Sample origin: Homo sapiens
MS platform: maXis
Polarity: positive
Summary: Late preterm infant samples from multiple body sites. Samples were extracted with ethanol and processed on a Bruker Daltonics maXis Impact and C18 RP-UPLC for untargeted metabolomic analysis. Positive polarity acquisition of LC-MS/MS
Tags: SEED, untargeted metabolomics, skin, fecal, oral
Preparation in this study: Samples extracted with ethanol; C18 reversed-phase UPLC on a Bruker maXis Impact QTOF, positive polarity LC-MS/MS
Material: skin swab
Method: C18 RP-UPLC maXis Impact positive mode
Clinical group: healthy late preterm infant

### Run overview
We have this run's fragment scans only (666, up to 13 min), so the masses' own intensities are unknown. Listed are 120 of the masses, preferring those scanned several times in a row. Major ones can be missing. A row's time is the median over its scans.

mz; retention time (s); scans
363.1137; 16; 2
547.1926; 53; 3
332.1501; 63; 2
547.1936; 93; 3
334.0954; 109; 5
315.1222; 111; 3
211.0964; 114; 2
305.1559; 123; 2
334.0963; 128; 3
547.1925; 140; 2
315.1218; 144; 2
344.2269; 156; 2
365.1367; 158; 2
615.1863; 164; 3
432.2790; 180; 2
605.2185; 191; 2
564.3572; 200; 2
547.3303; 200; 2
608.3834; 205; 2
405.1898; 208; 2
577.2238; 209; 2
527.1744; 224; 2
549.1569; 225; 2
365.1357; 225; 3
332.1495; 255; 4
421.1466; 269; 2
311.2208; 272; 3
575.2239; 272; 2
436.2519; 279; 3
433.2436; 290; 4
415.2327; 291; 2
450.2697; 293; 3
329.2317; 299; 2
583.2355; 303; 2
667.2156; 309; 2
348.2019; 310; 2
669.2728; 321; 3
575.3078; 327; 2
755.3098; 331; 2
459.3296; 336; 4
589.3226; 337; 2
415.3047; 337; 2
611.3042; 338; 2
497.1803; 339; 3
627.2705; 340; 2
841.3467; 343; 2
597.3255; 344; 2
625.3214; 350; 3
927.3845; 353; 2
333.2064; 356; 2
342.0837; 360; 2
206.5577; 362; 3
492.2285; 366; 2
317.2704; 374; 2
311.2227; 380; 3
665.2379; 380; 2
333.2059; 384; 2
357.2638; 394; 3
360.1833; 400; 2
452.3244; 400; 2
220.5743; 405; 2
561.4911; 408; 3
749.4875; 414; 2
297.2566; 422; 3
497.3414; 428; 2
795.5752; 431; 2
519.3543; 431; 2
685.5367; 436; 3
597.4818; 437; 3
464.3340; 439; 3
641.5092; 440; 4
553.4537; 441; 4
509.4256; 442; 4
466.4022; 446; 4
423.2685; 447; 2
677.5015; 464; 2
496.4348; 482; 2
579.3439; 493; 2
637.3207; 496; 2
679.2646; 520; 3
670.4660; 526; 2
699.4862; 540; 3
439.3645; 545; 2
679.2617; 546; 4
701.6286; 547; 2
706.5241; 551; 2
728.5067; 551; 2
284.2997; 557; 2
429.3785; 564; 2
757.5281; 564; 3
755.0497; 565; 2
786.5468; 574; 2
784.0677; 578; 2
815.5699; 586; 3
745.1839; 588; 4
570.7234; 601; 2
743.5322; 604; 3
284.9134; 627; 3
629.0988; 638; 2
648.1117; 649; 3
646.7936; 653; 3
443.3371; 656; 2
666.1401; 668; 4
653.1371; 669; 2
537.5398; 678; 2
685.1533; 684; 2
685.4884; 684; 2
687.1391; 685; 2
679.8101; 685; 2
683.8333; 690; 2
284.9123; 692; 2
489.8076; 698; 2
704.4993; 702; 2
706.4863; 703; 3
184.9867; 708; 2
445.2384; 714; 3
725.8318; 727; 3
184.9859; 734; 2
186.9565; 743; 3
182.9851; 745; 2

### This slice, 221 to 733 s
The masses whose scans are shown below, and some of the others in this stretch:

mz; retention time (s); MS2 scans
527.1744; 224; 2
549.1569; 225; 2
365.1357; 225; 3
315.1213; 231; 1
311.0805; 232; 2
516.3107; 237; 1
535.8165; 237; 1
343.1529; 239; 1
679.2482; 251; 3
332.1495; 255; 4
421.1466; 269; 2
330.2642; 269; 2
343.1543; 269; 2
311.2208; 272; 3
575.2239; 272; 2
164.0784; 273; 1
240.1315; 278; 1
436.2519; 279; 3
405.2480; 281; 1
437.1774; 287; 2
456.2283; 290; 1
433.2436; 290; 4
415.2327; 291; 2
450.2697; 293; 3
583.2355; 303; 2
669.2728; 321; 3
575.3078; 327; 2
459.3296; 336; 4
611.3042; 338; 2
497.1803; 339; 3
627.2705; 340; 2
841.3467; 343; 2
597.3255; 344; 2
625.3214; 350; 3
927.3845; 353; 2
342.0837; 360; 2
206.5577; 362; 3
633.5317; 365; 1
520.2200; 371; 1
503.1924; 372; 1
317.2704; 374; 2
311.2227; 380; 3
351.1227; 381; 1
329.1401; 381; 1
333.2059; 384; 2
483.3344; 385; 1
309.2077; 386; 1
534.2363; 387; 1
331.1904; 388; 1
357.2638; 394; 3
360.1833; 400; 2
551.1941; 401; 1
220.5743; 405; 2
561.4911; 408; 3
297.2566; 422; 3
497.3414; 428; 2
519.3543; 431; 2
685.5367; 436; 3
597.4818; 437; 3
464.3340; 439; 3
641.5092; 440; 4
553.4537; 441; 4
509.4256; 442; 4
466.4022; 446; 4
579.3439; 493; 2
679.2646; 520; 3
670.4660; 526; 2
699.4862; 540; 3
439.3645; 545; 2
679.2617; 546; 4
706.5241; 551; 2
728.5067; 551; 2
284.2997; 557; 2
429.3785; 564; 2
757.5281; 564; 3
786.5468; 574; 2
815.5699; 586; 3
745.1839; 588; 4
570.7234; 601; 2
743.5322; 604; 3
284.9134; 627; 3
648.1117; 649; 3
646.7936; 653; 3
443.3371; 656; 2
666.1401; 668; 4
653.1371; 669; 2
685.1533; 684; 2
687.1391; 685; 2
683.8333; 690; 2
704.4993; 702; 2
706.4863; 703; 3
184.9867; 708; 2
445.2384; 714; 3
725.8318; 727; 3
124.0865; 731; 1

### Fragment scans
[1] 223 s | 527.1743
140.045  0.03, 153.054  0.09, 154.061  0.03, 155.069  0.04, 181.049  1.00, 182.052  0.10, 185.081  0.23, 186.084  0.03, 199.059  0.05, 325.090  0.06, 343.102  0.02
Tentatively COc1cc(C(=O)OCC2OC(Oc3cc(OC)c(OC)c(OC)c3)C(O)C(O)C2O)cc(OC)c1O or a related isomer (C24H30O13, [M+H]+). Confidence 0.53.
Peaks:
  m/z 325.090 C15H17O8+
  m/z 199.059 C9H11O5+
  m/z 185.081 C9H13O4+
  m/z 181.049 C9H9O4+
  m/z 153.054 C8H9O3+
Possible structures for C24H30O13 [M+H]+ (probability):
  COc1cc(C(=O)OCC2OC(Oc3cc(OC)c(OC)c(OC)c3)C(O)C(O)C2O)cc(OC)c1O: 12%
  COc1cc(OC)c(OC2OC(COC(=O)c3cc(OC)c(O)c(OC)c3)C(O)C(O)C2O)c(OC)c1 (in silico): 4%
  something else: 84%

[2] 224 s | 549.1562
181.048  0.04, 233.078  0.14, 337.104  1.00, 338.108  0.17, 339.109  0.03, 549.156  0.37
Appears at about the same time as scan 1, and together they fit one molecule, C24H30O13, as [M+H]+ there and [M+Na]+ here. Tentatively COc1cc(C(=O)OCC2OC(Oc3cc(OC)c(OC)c(OC)c3)C(O)C(O)C2O)cc(OC)c1O or a related isomer (C24H30O13, [M+Na]+). This ion alone may not settle the call. Confidence 0.52.
Peaks:
  m/z 549.156 C24H30NaO13+ (precursor)
  m/z 337.104 C18H18NaO5+
  m/z 233.078 C11H14NaO4+

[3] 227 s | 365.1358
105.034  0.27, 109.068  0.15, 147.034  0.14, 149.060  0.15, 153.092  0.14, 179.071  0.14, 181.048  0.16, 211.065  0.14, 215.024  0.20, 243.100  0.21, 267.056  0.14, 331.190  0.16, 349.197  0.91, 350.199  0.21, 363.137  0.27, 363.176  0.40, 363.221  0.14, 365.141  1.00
Tentative composition C20H22NaO5+. This scan alone may not settle the call.

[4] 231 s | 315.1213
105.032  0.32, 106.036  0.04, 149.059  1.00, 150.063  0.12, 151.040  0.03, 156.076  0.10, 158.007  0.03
Likely Diethylene glycol dibenzoate, O=C(OCCOCCOC(=O)c1ccccc1)c1ccccc1 (C18H18O5, [M+H]+). This scan alone may not settle the call. Confidence 0.81.
Peaks:
  m/z 149.059 C9H9O2+ (*CCOC(=O)c1ccccc1)
  m/z 105.032 C7H5O+ benzoyl
Possible structures for C18H18O5 [M+H]+ (probability):
  Diethylene glycol dibenzoate, O=C(OCCOCCOC(=O)c1ccccc1)c1ccccc1: 81%
  something else: 19%

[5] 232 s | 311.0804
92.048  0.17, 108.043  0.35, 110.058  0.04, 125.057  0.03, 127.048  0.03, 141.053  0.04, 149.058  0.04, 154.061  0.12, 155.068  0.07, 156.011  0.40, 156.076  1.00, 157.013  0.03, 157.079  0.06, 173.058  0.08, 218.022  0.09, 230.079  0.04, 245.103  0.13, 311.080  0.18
Likely Sulfadimethoxine, COc1cc(NS(=O)(=O)c2ccc(N)cc2)nc(OC)n1 (C12H14N4O4S, [M+H]+). Confidence 0.79.
Peaks:
  m/z 311.080 C12H15N4O4S+ (precursor)
  m/z 245.103 C12H13N4O2+ (H2O2S lost)
  m/z 173.058 C6H9N2O4+
  m/z 156.076 C6H10N3O2+ (*Nc1cc(OC)nc(OC)n1)
  m/z 156.011 C6H6NO2S+ (*S(=O)(=O)c1ccc(N)cc1)
  m/z 154.061 C6H8N3O2+ (*Nc1cc(OC)nc(OC)n1)
  m/z 92.048 C6H6N+ (*c1ccc(N)cc1)
Possible structures for C12H14N4O4S [M+H]+ (probability):
  Sulfadimethoxine, COc1cc(NS(=O)(=O)c2ccc(N)cc2)nc(OC)n1: 79%
  sulphamoprine, COc1cc(OC)nc(NS(=O)(=O)c2ccc(N)cc2)n1: 9%
  Sulfadoxine, COc1ncnc(NS(=O)(=O)c2ccc(N)cc2)c1OC: 5%
  something else: 7%

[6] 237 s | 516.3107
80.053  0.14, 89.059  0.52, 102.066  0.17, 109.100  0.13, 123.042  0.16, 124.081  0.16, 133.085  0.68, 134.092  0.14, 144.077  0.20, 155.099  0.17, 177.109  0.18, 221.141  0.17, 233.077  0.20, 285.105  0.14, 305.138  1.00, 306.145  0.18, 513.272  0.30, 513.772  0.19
Tentative composition C26H46NO9+. This scan alone may not settle the call.

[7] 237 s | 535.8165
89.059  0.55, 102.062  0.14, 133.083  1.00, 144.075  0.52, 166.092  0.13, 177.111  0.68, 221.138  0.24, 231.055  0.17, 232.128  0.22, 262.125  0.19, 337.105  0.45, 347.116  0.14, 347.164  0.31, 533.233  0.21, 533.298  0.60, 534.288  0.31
Fragments with one fitting formula: 144.075 C5H10N3O2+, 89.059 C4H9O2+.

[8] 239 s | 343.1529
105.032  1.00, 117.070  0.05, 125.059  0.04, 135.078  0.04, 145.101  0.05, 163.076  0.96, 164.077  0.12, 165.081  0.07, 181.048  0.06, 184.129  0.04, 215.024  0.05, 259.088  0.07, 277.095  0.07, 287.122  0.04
Tentatively Di(propylene glycol) dibenzoate, CC(COCC(C)OC(=O)c1ccccc1)OC(=O)c1ccccc1 (C20H22O5, [M+H]+). Confidence 0.59.
Peaks:
  m/z 181.048 C9H9O4+
  m/z 163.076 C10H11O2+
  m/z 145.101 C11H13+
  m/z 125.059 C7H9O2+
  m/z 117.070 C9H9+
  m/z 105.032 C7H5O+
Possible structures for C20H22O5 [M+H]+ (probability):
  Di(propylene glycol) dibenzoate, CC(COCC(C)OC(=O)c1ccccc1)OC(=O)c1ccccc1: 59%
  2-(2-benzoyloxypropoxy)propyl benzoate, CC(COC(=O)c1ccccc1)OCC(C)OC(=O)c1ccccc1: 11%
  3-(3-benzoyloxypropoxy)propyl benzoate, O=C(OCCCOCCCOC(=O)c1ccccc1)c1ccccc1: 10%
  2-(1-benzoyloxypropan-2-yloxy)propyl benzoate, CC(COC(=O)c1ccccc1)OC(C)COC(=O)c1ccccc1: 9%
  something else: 11%

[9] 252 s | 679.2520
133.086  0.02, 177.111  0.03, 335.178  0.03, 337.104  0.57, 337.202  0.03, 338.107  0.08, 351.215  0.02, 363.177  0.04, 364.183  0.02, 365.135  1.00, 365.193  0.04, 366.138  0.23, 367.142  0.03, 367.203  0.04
Ranked ion formulas (unconfirmed): C40H39O10+ 0.15.

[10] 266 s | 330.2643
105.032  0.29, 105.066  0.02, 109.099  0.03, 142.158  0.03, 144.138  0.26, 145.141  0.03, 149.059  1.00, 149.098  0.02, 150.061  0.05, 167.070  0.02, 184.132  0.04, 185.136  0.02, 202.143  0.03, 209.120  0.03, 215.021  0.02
Tentative composition C18H36NO4+. Confidence 0.50.
Peaks:
  m/z 184.132 C10H18NO2+
  m/z 149.059 C9H9O2+
  m/z 144.138 C8H18NO+
  m/z 105.032 C7H5O+

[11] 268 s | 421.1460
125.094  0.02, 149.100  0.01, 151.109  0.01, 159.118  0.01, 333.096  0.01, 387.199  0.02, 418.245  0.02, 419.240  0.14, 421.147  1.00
Tentative composition C19H26NaO9+. This scan alone may not settle the call.

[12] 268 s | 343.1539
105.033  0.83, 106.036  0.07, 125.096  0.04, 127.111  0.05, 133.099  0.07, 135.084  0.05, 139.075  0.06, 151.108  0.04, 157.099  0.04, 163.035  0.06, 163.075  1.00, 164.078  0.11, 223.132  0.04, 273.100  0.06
Tentatively Di(propylene glycol) dibenzoate, CC(COCC(C)OC(=O)c1ccccc1)OC(=O)c1ccccc1 (C20H22O5, [M+H]+). Confidence 0.59. Class: Benzene and substituted derivatives.
Peaks:
  m/z 223.132 C13H19O3+
  m/z 163.075 C10H11O2+
  m/z 139.075 C8H11O2+
  m/z 127.111 C8H15O+
  m/z 125.096 C8H13O+
  m/z 105.033 C7H5O+
Possible structures for C20H22O5 [M+H]+ (probability):
  Di(propylene glycol) dibenzoate, CC(COCC(C)OC(=O)c1ccccc1)OC(=O)c1ccccc1: 59%
  2-(2-benzoyloxypropoxy)propyl benzoate, CC(COC(=O)c1ccccc1)OCC(C)OC(=O)c1ccccc1: 11%
  3-(3-benzoyloxypropoxy)propyl benzoate, O=C(OCCCOCCCOC(=O)c1ccccc1)c1ccccc1: 10%
  2-(1-benzoyloxypropan-2-yloxy)propyl benzoate, CC(COC(=O)c1ccccc1)OC(C)COC(=O)c1ccccc1: 9%
  something else: 11%

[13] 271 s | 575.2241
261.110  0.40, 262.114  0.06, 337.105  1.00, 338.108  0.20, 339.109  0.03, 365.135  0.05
Tentative composition C31H36NaO9+. Confidence 0.60.

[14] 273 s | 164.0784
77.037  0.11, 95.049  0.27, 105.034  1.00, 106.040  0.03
Ion formula C10H11O2+; adduct and structure open. The selected precursor is its M+1 isotope peak. Confidence 0.97.

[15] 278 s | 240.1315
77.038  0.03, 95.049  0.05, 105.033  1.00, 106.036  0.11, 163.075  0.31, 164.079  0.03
C13H19O4+; most likely C13H18O4 as [M+H]+. No structure assigned. The selected precursor is its M+1 isotope peak. Confidence 0.93.

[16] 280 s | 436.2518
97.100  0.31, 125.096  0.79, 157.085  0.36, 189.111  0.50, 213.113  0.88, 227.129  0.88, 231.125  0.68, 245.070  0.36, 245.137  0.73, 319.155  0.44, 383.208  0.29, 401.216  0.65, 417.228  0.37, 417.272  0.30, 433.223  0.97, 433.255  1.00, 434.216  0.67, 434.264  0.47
Ion formula C20H38NO9+; adduct and structure open. Confidence 0.97.
Peaks:
  m/z 401.216 C20H33O8+ (H2O + NH3 lost)
  m/z 383.208 C20H31O7+ (2 H2O + NH3 lost)
  m/z 319.155 C18H23O5+
  m/z 245.137 C12H21O5+
  m/z 231.125 C11H19O5+
  m/z 227.129 C12H19O4+
  m/z 213.113 C11H17O4+
  m/z 189.111 C9H17O4+
  m/z 157.085 C8H13O3+
  m/z 125.096 C8H13O+
  m/z 97.100 C7H13+

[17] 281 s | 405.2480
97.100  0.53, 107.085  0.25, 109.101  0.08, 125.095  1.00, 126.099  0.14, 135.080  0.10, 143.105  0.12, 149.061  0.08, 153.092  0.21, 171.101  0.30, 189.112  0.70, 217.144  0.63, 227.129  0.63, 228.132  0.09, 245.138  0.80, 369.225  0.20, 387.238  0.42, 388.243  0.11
Tentative composition C20H37O8+.
Peaks:
  m/z 387.238 C20H35O7+ (H2O lost)
  m/z 369.225 C20H33O6+ (2 H2O lost)
  m/z 245.138 C12H21O5+
  m/z 227.129 C12H19O4+
  m/z 217.144 C11H21O4+
  m/z 189.112 C9H17O4+
  m/z 171.101 C9H15O3+
  m/z 153.092 C9H13O2+
  m/z 149.061 C9H9O2+
  m/z 135.080 C9H11O+
  m/z 125.095 C8H13O+
  m/z 109.101 C8H13+
  m/z 107.085 C8H11+
  m/z 97.100 C7H13+

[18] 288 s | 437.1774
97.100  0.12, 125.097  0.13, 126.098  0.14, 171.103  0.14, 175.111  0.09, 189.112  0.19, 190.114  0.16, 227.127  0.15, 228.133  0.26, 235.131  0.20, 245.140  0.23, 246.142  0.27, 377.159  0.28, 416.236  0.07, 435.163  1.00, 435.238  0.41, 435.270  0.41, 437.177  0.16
C20H30NaO9+; most likely C20H30O9 as [M+Na]+. No structure assigned.

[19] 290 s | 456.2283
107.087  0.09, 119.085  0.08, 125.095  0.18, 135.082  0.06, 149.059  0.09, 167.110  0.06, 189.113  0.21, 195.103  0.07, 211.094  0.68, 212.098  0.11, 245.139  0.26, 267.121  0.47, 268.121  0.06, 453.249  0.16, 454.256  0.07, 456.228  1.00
Tentative composition C21H36NaO9+.

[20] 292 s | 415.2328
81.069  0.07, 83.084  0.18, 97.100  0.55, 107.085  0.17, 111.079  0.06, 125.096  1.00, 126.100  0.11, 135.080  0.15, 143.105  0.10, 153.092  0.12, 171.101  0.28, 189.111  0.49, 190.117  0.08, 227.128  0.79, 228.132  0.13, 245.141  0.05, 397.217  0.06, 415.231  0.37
Tentative composition C21H35O8+. Confidence 0.67.
Peaks:
  m/z 415.231 C21H35O8+ (precursor)
  m/z 245.141 C12H21O5+
  m/z 227.128 C12H19O4+
  m/z 189.111 C9H17O4+
  m/z 171.101 C9H15O3+
  m/z 153.092 C9H13O2+
  m/z 143.105 C8H15O2+
  m/z 135.080 C9H11O+
  m/z 125.096 C8H13O+
  m/z 111.079 C7H11O+
  m/z 107.085 C8H11+
  m/z 97.100 C7H13+
  m/z 83.084 C6H11+
  m/z 81.069 C6H9+

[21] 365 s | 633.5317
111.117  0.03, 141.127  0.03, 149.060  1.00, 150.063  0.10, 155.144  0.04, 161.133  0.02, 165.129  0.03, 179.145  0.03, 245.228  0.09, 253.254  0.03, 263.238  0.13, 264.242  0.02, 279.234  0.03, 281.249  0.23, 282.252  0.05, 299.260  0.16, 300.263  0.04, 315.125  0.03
Tentative composition C36H73O8+. This scan alone may not settle the call. Confidence 0.89.
Peaks:
  m/z 299.260 C18H35O3+
  m/z 281.249 C18H33O2+
  m/z 263.238 C18H31O+
  m/z 245.228 C18H29+
  m/z 149.060 C9H9O2+

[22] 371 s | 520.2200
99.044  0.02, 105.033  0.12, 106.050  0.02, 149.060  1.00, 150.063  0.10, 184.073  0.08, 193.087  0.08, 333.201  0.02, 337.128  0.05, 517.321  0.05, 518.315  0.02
C26H34NO10+; most likely C26H30O10 as [M+NH4]+. No structure assigned. Confidence 0.96.
Peaks:
  m/z 337.128 C17H21O7+
  m/z 193.087 C11H13O3+
  m/z 149.060 C9H9O2+
  m/z 105.033 C7H5O+
Possible structures for C26H30O10 [M+NH4]+ (probability):
  O=C(CCC(=O)OCCOCCOC(=O)c1ccccc1)OCCOCCOC(=O)c1ccccc1 (in silico): 23%
  something else: 77%

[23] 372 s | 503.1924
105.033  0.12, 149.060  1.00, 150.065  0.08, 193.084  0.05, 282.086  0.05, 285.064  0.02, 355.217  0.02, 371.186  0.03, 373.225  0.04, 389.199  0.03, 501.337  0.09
Comes out with scan 22, and together they fit one molecule, C26H30O10, as [M+NH4]+ there and [M+H]+ here. The ion is then C26H31O10+.
Peaks:
  m/z 149.060 C9H9O2+
  m/z 105.033 C7H5O+
Possible structures for C26H30O10 [M+H]+ (probability):
  O=C(CCC(=O)OCCOCCOC(=O)c1ccccc1)OCCOCCOC(=O)c1ccccc1 (in silico): 20%
  something else: 80%

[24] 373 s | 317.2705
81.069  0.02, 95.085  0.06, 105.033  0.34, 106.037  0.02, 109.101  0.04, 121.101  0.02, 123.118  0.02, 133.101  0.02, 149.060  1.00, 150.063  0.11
C18H37O4+; most likely C18H36O4 as [M+H]+. No structure assigned.

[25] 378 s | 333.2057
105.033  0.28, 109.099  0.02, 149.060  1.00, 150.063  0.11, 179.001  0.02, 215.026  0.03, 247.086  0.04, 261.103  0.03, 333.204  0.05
Ion formula C18H30NaO4+; adduct and structure open. This ion alone may not settle the call. Confidence 0.97.
Peaks:
  m/z 333.204 C18H30NaO4+ (precursor)
  m/z 149.060 C9H9O2+
  m/z 105.033 C7H5O+

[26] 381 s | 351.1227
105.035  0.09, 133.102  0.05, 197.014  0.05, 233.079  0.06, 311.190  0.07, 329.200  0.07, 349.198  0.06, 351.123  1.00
Ion formula C21H19O5+; adduct and structure open. This scan alone may not settle the call.

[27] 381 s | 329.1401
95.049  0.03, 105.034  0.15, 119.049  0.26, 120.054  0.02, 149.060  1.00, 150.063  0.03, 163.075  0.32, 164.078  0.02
Tentatively 2-(2-benzoyloxyethoxy)ethyl 4-methylbenzoate, Cc1ccc(C(=O)OCCOCCOC(=O)c2ccccc2)cc1 (C19H20O5, [M+H]+). Confidence 0.61.
Peaks:
  m/z 163.075 C10H11O2+
  m/z 149.060 C9H9O2+
  m/z 119.049 C8H7O+
  m/z 105.034 C7H5O+
Possible structures for C19H20O5 [M+H]+ (probability):
  2-(2-benzoyloxyethoxy)ethyl 4-methylbenzoate, Cc1ccc(C(=O)OCCOCCOC(=O)c2ccccc2)cc1: 61%
  something else: 39%

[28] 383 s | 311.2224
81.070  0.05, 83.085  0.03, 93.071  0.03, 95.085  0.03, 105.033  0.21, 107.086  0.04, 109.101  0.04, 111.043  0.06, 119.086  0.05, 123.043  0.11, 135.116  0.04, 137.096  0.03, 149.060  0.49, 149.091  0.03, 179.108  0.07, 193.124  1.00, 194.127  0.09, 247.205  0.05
Ion formula C18H31O4+; adduct and structure open. This scan alone may not settle the call. Confidence 0.96.
Peaks:
  m/z 247.205 C17H27O+ (CH2O2 + H2O lost)
  m/z 193.124 C12H17O2+
  m/z 179.108 C11H15O2+
  m/z 149.060 C9H9O2+
  m/z 135.116 C10H15+
  m/z 123.043 C7H7O2+
  m/z 119.086 C9H11+
  m/z 111.043 C6H7O2+
  m/z 105.033 C7H5O+
  m/z 81.070 C6H9+

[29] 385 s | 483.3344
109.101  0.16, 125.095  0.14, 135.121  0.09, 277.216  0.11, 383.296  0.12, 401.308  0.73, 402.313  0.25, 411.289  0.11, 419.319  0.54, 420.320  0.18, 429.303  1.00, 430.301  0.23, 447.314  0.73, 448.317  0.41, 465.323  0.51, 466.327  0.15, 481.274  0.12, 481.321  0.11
C27H47O7+; most likely C27H46O7 as [M+H]+. No structure assigned. Confidence 0.75.
Peaks:
  m/z 465.323 C27H45O6+ (H2O lost)
  m/z 447.314 C27H43O5+ (2 H2O lost)
  m/z 429.303 C27H41O4+ (3 H2O lost)
  m/z 419.319 C26H43O4+ (CH2O2 + H2O lost)
  m/z 411.289 C27H39O3+
  m/z 401.308 C26H41O3+
  m/z 383.296 C26H39O2+
  m/z 277.216 C18H29O2+
  m/z 125.095 C8H13O+
  m/z 109.101 C8H13+

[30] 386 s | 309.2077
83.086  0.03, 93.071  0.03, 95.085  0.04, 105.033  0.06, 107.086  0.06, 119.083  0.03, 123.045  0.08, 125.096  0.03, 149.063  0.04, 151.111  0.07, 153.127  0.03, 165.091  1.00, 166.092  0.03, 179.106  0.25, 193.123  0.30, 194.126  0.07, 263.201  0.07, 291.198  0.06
Ion formula C18H29O4+; adduct and structure open. Confidence 1.00.
Peaks:
  m/z 291.198 C18H27O3+ (H2O lost)
  m/z 263.201 C17H27O2+ (CH2O2 lost)
  m/z 193.123 C12H17O2+
  m/z 179.106 C11H15O2+
  m/z 165.091 C10H13O2+
  m/z 151.111 C10H15O+
  m/z 123.045 C7H7O2+
  m/z 107.086 C8H11+
  m/z 105.033 C7H5O+

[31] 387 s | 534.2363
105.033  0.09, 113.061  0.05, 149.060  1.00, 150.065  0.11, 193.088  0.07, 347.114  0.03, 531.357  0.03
C27H36NO10+; most likely C27H32O10 as [M+NH4]+. No structure assigned. This scan alone may not settle the call. Confidence 0.86.
Peaks:
  m/z 193.088 C11H13O3+
  m/z 149.060 C9H9O2+
  m/z 113.061 C6H9O2+
  m/z 105.033 C7H5O+
Possible structures for C27H32O10 [M+NH4]+ (probability):
  O=C(CCCC(=O)OCCOCCOC(=O)c1ccccc1)OCCOCCOC(=O)c1ccccc1 (in silico): 13%
  CC(CC(=O)OCCOCCOC(=O)c1ccccc1)C(=O)OCCOCCOC(=O)c1ccccc1 (in silico): 3%
  something else: 84%

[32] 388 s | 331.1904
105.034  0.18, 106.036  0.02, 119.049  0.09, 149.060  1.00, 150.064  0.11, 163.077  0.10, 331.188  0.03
Tentatively 2-(2-heptoxyethoxy)ethyl benzoate, CCCCCCCOCCOCCOC(=O)c1ccccc1 (C18H28O4, [M+Na]+). Confidence 0.58.
Peaks:
  m/z 331.188 C18H28NaO4+ (precursor)
  m/z 163.077 C10H11O2+
  m/z 149.060 C9H9O2+
  m/z 119.049 C8H7O+
  m/z 105.034 C7H5O+
Possible structures for C18H28O4 [M+Na]+ (probability):
  2-(2-heptoxyethoxy)ethyl benzoate, CCCCCCCOCCOCCOC(=O)c1ccccc1: 58%
  something else: 42%

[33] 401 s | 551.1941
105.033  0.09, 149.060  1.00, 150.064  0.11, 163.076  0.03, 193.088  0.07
Ion formula C30H31O10+; adduct and structure open. Confidence 0.99. Class: Benzene and substituted derivatives.
Peaks:
  m/z 193.088 C11H13O3+
  m/z 149.060 C9H9O2+
  m/z 105.033 C7H5O+

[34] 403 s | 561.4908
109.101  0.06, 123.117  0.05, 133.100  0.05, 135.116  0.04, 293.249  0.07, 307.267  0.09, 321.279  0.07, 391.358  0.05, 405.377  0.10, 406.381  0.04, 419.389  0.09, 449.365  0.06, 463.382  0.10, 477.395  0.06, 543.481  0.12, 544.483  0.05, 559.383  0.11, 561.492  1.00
Ion formula C36H65O4+; adduct and structure open. Confidence 0.99. Class: Fatty Acyls.
Peaks:
  m/z 561.492 C36H65O4+ (precursor)
  m/z 543.481 C36H63O3+ (H2O lost)
  m/z 477.395 C30H53O4+ (C6H12 lost)
  m/z 463.382 C29H51O4+ (C7H14 lost)
  m/z 449.365 C28H49O4+
  m/z 419.389 C28H51O2+
  m/z 405.377 C27H49O2+
  m/z 391.358 C26H47O2+
  m/z 321.279 C21H37O2+
  m/z 307.267 C20H35O2+
  m/z 293.249 C19H33O2+
  m/z 135.116 C10H15+
  m/z 133.100 C10H13+
  m/z 123.117 C9H15+
  m/z 109.101 C8H13+

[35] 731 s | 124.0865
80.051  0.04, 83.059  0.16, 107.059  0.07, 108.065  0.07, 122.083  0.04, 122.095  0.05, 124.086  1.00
Ion formula C6H10N3+; adduct and structure open. Confidence 1.00. Class: Diazines.
Peaks:
  m/z 107.059 C6H7N2+ (NH3 lost)
  m/z 83.059 C4H7N2+ (C2H3N lost)
  m/z 80.051 C5H6N+ (CH4N2 lost)

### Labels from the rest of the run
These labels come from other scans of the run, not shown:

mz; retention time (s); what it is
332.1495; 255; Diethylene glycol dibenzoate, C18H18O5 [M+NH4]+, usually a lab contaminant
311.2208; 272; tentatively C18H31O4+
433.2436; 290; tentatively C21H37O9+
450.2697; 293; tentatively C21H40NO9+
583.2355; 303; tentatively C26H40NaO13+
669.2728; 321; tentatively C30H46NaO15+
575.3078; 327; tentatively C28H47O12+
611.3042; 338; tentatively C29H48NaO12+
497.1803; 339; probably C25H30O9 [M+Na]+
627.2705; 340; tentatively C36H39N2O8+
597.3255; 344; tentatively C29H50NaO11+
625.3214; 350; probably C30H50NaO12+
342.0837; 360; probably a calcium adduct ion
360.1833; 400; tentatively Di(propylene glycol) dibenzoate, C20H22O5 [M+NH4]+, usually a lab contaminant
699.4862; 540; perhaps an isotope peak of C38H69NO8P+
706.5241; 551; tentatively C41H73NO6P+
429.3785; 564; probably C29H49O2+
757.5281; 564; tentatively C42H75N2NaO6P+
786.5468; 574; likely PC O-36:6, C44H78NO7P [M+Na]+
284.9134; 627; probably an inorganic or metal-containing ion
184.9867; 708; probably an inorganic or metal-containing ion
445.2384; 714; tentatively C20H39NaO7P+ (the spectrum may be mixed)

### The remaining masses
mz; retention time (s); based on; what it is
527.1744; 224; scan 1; tentatively COc1cc(C(=O)OCC2OC(Oc3cc(OC)c(OC)c(OC)c3)C(O)C(O)C2O)cc(OC)c1O or an isomer, C24H30O13 [M+H]+
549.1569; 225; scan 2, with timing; probably [M+Na]+ of the molecule that gives 527.1744 (C24H30O13)
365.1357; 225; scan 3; tentatively C20H22NaO5+
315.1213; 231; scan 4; likely Diethylene glycol dibenzoate, C18H18O5 [M+H]+, usually a lab contaminant
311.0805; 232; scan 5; likely Sulfadimethoxine, C12H14N4O4S [M+H]+, often an added standard
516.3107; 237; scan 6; tentatively C26H46NO9+
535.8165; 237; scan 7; unassigned
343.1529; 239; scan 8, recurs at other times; tentatively Di(propylene glycol) dibenzoate, C20H22O5 [M+H]+, usually a lab contaminant (perhaps background, or a peak's tail)
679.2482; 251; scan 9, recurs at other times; unassigned (perhaps background, or a peak's tail)
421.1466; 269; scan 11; tentatively C19H26NaO9+
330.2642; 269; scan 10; tentatively C18H36NO4+
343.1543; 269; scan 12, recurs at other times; tentatively Di(propylene glycol) dibenzoate, C20H22O5 [M+H]+, usually a lab contaminant (perhaps background, or a peak's tail)
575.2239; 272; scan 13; tentatively C31H36NaO9+
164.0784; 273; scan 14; perhaps an isotope peak of C10H11O2+
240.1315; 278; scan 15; perhaps an isotope peak of C13H19O4+
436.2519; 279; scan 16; C20H38NO9+
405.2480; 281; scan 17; tentatively C20H37O8+
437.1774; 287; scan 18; probably C20H30O9 [M+Na]+
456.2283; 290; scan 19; perhaps an isotope peak of C21H36NaO9+
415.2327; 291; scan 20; tentatively C21H35O8+
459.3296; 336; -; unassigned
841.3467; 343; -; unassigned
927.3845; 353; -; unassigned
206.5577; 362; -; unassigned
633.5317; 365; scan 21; tentatively C36H73O8+
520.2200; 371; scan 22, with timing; probably [M+NH4]+ of the molecule that gives 503.1924 (C26H30O10)
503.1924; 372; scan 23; probably C26H30O10 [M+H]+
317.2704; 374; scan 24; probably C18H36O4 [M+H]+
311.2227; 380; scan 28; probably C18H31O4+
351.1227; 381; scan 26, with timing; probably C21H19O5+, though it may just be [M+Na]+ of the molecule that gives 329.1401 (tentatively 2-(2-benzoyloxyethoxy)ethyl 4-methylbenzoate), usually a lab contaminant
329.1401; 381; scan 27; tentatively 2-(2-benzoyloxyethoxy)ethyl 4-methylbenzoate, C19H20O5 [M+H]+, usually a lab contaminant
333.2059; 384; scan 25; probably C18H30NaO4+
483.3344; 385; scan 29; probably C27H46O7 [M+H]+
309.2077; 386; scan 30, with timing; probably [M+H]+ of the molecule that gives 331.1904 (tentatively 2-(2-heptoxyethoxy)ethyl benzoate), usually a lab contaminant
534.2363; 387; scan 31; probably C27H32O10 [M+NH4]+
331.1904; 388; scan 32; tentatively 2-(2-heptoxyethoxy)ethyl benzoate, C18H28O4 [M+Na]+, usually a lab contaminant
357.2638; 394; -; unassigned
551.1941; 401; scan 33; C30H31O10+
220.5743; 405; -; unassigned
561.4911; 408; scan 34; C36H65O4+
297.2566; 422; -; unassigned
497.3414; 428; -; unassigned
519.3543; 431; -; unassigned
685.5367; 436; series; probably an ethoxylated polymer, in a series 44.026 Da apart in neutral mass
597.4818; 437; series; probably an ethoxylated polymer, in a series 44.026 Da apart in neutral mass
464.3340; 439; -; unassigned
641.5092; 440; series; probably an ethoxylated polymer, in a series 44.026 Da apart in neutral mass
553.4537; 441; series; probably an ethoxylated polymer, in a series 44.026 Da apart in neutral mass
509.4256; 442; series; probably an ethoxylated polymer, in a series 44.026 Da apart in neutral mass
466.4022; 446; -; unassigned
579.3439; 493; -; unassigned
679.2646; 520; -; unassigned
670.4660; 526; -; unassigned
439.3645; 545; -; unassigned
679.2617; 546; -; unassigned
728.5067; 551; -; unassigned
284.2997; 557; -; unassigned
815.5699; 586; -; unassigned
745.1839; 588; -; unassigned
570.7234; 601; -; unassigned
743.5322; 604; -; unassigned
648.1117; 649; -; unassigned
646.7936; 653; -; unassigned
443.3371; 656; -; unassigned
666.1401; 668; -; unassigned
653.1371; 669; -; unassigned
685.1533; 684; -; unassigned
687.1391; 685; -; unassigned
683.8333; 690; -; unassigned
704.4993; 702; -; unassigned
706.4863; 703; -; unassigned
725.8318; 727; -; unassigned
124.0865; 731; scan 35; C6H10N3+

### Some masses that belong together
- At 224 s, 2 masses probably come from one molecule, tentatively COc1cc(C(=O)OCC2OC(Oc3cc(OC)c(OC)c(OC)c3)C(O)C(O)C2O)cc(OC)c1O or an isomer (C24H30O13): 527.1744 [M+H]+ and 549.1569 [M+Na]+.
- At 372 s, 2 masses probably come from one molecule, C26H30O10: 503.1924 [M+H]+ and 520.2200 [M+NH4]+.
- At 388 s, 2 masses probably come from one molecule, tentatively 2-(2-heptoxyethoxy)ethyl benzoate (C18H28O4), usually a lab contaminant: 331.1904 [M+Na]+ and 309.2077 [M+H]+.